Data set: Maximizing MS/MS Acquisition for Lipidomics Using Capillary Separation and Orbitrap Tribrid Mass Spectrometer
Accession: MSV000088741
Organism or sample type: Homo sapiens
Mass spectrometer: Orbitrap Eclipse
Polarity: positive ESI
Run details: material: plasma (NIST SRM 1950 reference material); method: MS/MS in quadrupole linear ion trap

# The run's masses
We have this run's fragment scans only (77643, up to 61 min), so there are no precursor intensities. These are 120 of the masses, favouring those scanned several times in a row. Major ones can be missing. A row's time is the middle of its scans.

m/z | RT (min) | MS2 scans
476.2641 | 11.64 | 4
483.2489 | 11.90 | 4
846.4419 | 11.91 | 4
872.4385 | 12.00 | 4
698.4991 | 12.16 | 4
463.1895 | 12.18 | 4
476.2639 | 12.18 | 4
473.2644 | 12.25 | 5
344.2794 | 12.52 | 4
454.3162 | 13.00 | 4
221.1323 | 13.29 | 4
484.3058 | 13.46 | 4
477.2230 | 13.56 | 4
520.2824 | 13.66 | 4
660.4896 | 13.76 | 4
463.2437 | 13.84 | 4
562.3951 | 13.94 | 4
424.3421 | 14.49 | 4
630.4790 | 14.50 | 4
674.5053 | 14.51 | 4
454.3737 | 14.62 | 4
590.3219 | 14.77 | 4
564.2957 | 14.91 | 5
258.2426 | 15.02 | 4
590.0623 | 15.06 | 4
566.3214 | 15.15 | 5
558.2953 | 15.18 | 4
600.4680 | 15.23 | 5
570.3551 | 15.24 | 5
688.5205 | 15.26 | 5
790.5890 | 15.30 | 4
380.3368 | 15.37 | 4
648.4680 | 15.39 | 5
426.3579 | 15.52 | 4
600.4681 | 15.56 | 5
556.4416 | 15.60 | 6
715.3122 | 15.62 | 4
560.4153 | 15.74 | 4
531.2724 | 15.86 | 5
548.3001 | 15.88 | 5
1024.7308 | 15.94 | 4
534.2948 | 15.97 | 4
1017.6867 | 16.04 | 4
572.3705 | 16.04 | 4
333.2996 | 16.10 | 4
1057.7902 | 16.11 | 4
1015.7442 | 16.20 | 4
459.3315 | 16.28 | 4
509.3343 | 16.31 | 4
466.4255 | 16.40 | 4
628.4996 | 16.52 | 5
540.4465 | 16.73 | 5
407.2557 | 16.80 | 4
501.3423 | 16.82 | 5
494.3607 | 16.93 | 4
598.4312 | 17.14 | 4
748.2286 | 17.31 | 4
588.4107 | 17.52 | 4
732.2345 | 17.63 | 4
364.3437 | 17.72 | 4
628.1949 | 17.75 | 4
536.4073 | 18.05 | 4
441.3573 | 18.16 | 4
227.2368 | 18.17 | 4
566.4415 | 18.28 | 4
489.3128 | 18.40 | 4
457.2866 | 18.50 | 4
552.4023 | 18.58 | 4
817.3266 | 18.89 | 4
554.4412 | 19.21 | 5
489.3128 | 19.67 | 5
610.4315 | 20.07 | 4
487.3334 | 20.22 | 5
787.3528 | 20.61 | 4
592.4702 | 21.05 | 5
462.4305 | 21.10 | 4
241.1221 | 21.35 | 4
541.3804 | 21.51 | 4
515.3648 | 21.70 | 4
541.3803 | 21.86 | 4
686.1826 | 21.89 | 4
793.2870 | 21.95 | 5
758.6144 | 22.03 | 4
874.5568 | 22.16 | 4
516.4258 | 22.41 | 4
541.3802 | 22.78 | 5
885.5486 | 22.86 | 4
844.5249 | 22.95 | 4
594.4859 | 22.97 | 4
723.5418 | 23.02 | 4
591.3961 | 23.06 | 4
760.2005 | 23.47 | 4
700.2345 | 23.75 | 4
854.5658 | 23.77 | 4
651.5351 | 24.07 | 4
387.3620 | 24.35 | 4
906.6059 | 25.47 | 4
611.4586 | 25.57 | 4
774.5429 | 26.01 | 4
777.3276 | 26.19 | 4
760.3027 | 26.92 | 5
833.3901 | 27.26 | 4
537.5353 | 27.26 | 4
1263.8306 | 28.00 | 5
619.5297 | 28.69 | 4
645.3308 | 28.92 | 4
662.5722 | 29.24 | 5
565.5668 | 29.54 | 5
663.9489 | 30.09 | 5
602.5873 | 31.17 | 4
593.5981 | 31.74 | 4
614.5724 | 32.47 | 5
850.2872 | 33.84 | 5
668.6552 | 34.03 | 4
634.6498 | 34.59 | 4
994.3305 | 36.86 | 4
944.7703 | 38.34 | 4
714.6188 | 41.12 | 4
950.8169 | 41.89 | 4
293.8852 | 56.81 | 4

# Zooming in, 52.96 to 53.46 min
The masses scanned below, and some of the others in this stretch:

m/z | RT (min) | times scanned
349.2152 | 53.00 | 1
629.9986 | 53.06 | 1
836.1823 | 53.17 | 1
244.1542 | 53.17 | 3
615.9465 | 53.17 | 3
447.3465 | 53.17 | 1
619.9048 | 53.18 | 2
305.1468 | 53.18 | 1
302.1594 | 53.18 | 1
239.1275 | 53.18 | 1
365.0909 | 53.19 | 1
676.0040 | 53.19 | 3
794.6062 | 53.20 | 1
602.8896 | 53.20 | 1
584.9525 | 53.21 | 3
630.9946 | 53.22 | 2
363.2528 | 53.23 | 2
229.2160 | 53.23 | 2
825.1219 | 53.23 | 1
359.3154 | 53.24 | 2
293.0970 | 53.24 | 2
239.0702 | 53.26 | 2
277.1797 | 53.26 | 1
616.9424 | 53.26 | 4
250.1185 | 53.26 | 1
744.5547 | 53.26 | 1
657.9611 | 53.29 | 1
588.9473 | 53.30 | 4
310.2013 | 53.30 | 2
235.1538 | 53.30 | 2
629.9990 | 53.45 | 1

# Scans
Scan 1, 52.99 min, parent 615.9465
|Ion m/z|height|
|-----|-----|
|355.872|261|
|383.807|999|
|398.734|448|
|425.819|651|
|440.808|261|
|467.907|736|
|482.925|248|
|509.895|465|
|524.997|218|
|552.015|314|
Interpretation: Reads as inorganic or metal-containing ion. (p = 0.65)

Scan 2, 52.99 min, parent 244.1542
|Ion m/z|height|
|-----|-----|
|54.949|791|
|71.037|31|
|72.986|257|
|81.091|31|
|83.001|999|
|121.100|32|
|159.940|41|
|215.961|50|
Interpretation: Tentative composition C12H22NO4+. A better scan would help confirm this.

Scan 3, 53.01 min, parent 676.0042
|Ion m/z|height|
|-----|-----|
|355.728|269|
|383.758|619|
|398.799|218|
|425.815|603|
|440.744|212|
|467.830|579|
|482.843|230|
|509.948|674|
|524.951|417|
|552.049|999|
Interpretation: Reads as inorganic or metal-containing ion. (p = 0.65)

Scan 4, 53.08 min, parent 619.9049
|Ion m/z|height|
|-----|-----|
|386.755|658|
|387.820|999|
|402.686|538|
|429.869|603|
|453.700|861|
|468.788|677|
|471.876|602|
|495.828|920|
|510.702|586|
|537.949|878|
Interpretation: Reads as inorganic or metal-containing ion. (p = 0.65)

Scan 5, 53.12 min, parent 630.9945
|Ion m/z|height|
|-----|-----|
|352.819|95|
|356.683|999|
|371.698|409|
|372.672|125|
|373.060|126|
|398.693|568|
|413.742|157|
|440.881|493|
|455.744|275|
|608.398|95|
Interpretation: Reads as inorganic or metal-containing ion. (p = 0.65)

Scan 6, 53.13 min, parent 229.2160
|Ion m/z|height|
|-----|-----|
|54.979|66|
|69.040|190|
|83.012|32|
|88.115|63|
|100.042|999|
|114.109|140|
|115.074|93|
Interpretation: Tentative composition C14H29O2+. A better scan would help confirm this. Some main peaks are unassigned, so the spectrum may be mixed.

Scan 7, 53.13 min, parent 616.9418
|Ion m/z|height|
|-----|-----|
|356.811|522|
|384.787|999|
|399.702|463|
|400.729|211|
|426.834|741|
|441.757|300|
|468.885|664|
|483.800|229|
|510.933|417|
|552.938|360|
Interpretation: Reads as inorganic or metal-containing ion. (p = 0.65)

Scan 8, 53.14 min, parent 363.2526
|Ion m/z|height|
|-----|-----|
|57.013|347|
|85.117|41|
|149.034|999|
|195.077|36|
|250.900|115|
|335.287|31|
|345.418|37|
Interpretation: Tentative composition C22H35O4+. A better scan would help confirm this. Some main peaks are unassigned, so the spectrum may be mixed.

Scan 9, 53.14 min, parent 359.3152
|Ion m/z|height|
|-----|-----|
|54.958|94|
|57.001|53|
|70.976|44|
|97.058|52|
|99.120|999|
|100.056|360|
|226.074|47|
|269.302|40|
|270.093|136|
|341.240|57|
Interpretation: Tentative composition C21H43O4+. A better scan would help confirm this. Some main peaks are unassigned, so the spectrum may be mixed.

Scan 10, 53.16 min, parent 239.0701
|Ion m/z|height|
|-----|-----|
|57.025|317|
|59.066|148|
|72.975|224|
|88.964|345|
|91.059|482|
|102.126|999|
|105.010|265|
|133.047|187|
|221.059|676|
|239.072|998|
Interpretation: Mass differences fit H2O to 221.059. Formula: undetermined. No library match.

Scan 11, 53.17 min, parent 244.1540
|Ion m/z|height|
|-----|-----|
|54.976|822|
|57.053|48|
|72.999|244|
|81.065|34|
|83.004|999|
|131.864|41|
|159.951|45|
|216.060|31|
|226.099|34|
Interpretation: Composition C12H22NO4+; not identified further. A better scan would help confirm this. Some main peaks are unassigned, so the spectrum may be mixed.

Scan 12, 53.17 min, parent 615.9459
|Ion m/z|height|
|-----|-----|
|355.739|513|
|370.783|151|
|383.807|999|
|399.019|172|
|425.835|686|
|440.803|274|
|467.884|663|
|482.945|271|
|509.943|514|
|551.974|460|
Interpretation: Reads as inorganic or metal-containing ion. (p = 0.65)

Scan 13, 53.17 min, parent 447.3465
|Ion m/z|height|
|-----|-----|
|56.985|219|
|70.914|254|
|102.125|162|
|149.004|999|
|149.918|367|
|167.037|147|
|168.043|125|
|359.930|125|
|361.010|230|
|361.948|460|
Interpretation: Tentative composition C28H47O4+. Some main peaks are unassigned, so the spectrum may be mixed.

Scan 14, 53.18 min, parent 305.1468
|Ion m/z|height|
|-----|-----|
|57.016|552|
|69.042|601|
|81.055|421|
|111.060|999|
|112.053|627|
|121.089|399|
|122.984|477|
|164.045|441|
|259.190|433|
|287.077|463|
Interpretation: Tentative composition C14H22N2NaO4+. This ion alone may not settle the call. Some main peaks are unassigned, so the spectrum may be mixed.

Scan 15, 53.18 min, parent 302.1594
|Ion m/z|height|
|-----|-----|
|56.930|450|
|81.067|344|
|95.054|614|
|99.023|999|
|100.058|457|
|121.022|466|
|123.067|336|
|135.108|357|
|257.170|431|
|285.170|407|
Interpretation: Composition C14H24NO6+; not identified further. A better scan would help confirm this. Some main peaks are unassigned, so the spectrum may be mixed.

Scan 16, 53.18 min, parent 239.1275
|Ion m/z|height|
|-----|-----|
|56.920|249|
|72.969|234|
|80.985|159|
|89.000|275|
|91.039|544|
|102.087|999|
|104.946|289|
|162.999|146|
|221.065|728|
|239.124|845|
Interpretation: Formula: undetermined. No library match.

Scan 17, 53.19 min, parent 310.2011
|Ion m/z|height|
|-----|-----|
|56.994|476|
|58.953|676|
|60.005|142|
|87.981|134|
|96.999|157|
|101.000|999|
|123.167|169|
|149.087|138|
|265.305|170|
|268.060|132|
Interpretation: Tentative composition C17H28NO4+. A better scan would help confirm this. Some main peaks are unassigned, so the spectrum may be mixed.

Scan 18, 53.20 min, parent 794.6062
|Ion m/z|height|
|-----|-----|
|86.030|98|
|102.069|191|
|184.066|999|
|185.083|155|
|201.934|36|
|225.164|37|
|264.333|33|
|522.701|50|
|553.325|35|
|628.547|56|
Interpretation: Tentative composition C46H85NO7P+.

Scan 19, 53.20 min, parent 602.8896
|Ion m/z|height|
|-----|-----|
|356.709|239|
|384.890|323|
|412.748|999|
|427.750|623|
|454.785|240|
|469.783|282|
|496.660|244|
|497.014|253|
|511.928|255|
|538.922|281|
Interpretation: Reads as inorganic or metal-containing ion. (p = 0.65)

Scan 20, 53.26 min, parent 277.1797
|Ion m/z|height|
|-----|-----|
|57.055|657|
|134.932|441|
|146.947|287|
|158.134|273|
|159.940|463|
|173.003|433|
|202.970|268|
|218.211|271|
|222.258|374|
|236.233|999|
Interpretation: Tentative composition C17H25O3+. Some main peaks are unassigned, so the spectrum may be mixed.

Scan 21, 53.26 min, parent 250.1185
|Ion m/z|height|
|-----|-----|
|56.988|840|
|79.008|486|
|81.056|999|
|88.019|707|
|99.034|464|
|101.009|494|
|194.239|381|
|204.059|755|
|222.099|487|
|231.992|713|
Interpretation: Formula: undetermined. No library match.

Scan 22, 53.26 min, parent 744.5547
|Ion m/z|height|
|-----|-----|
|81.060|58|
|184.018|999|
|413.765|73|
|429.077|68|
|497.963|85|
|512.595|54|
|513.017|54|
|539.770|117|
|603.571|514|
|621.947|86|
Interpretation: Tentative composition C41H79NO8P+. A better scan would help confirm this. Some main peaks are unassigned, so the spectrum may be mixed.

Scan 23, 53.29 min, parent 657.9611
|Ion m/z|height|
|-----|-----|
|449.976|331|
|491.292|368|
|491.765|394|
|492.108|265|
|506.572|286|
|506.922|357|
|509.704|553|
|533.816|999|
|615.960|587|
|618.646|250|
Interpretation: Reads as inorganic or metal-containing ion. (p = 0.65)

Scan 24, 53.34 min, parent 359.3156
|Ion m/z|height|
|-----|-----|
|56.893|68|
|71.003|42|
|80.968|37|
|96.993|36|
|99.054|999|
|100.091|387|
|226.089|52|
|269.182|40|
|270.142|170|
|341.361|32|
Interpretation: Tentative composition C21H43O4+. A better scan would help confirm this. Some main peaks are unassigned, so the spectrum may be mixed.

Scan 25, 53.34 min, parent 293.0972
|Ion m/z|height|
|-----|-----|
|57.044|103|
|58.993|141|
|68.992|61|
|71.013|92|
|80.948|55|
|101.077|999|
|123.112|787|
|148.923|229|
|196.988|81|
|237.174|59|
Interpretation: Formula: undetermined. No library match.

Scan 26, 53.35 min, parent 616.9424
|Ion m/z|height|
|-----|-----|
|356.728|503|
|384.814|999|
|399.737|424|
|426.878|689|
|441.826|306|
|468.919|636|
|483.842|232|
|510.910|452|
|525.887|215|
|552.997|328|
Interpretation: Reads as inorganic or metal-containing ion. (p = 0.65)

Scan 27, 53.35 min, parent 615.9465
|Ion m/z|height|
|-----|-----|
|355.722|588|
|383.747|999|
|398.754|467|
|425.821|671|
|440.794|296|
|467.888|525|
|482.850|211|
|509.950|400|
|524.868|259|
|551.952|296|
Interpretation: Reads as inorganic or metal-containing ion. (p = 0.65)

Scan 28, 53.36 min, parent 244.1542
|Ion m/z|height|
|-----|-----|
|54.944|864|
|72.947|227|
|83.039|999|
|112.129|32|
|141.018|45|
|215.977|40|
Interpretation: Composition C12H22NO4+; not identified further. A better scan would help confirm this. Some main peaks are unassigned, so the spectrum may be mixed.

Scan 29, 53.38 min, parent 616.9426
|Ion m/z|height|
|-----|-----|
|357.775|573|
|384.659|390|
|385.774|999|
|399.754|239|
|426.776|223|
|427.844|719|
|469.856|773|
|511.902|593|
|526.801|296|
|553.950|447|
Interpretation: Reads as inorganic or metal-containing ion. (p = 0.65)

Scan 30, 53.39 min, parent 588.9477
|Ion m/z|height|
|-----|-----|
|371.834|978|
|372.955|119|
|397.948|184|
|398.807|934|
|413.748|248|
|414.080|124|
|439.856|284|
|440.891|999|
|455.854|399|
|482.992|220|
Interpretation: Reads as inorganic or metal-containing ion. (p = 0.65)

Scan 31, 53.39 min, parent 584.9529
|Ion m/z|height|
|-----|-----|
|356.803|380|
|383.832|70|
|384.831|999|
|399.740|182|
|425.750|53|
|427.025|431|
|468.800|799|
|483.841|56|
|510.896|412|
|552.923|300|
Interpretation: Reads as inorganic or metal-containing ion. (p = 0.65)

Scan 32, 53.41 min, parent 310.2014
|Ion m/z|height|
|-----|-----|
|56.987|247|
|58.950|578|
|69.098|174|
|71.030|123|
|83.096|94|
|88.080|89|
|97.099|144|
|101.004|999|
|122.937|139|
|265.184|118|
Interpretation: Tentative composition C17H28NO4+. Some main peaks are unassigned, so the spectrum may be mixed.

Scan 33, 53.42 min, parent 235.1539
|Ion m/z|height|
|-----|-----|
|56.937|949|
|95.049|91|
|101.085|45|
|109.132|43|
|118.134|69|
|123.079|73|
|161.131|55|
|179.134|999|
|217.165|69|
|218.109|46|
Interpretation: Formula: undetermined. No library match.

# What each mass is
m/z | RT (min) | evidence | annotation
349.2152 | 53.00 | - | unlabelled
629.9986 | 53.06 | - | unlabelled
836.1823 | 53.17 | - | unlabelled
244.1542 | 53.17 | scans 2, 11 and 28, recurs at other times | tentatively C12H22NO4+ (perhaps background, or a peak's tail)
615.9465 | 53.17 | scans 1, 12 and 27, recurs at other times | probably an inorganic or metal-containing ion (perhaps background, or a peak's tail)
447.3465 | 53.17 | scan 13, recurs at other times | tentatively C28H47O4+ (the spectrum may be mixed) (perhaps background, or a peak's tail)
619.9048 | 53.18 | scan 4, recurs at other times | probably an inorganic or metal-containing ion (perhaps background, or a peak's tail)
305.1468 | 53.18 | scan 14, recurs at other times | tentatively C14H22N2NaO4+ (the spectrum may be mixed) (perhaps background, or a peak's tail)
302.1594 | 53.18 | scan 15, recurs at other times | probably C14H24NO6+ (the spectrum may be mixed) (perhaps background, or a peak's tail)
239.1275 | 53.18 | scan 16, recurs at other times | unlabelled (perhaps background, or a peak's tail)
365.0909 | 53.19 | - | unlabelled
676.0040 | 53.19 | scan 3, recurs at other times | probably an inorganic or metal-containing ion (perhaps background, or a peak's tail)
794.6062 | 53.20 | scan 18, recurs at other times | tentatively C46H85NO7P+ (perhaps background, or a peak's tail)
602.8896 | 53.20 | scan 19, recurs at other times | probably an inorganic or metal-containing ion (perhaps background, or a peak's tail)
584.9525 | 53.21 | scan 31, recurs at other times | probably an inorganic or metal-containing ion (perhaps background, or a peak's tail)
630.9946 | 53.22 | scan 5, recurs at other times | probably an inorganic or metal-containing ion (perhaps background, or a peak's tail)
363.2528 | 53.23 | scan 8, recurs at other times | tentatively C22H35O4+ (the spectrum may be mixed) (perhaps background, or a peak's tail)
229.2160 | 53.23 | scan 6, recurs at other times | tentatively C14H29O2+ (the spectrum may be mixed) (perhaps background, or a peak's tail)
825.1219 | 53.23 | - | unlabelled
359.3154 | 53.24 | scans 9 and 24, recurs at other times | tentatively C21H43O4+ (the spectrum may be mixed) (perhaps background, or a peak's tail)
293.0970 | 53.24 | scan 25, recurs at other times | unlabelled (perhaps background, or a peak's tail)
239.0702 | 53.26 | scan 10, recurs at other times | unlabelled (perhaps background, or a peak's tail)
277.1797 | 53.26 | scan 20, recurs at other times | tentatively C17H25O3+ (the spectrum may be mixed) (perhaps background, or a peak's tail)
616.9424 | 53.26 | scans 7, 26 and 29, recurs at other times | probably an inorganic or metal-containing ion (perhaps background, or a peak's tail)
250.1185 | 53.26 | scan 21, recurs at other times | unlabelled (perhaps background, or a peak's tail)
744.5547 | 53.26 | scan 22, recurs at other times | tentatively C41H79NO8P+ (the spectrum may be mixed) (perhaps background, or a peak's tail)
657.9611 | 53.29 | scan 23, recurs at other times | probably an inorganic or metal-containing ion (perhaps background, or a peak's tail)
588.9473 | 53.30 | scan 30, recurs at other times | probably an inorganic or metal-containing ion (perhaps background, or a peak's tail)
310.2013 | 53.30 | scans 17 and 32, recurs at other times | tentatively C17H28NO4+ (the spectrum may be mixed) (perhaps background, or a peak's tail)
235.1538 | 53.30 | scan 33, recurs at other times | unlabelled (perhaps background, or a peak's tail)
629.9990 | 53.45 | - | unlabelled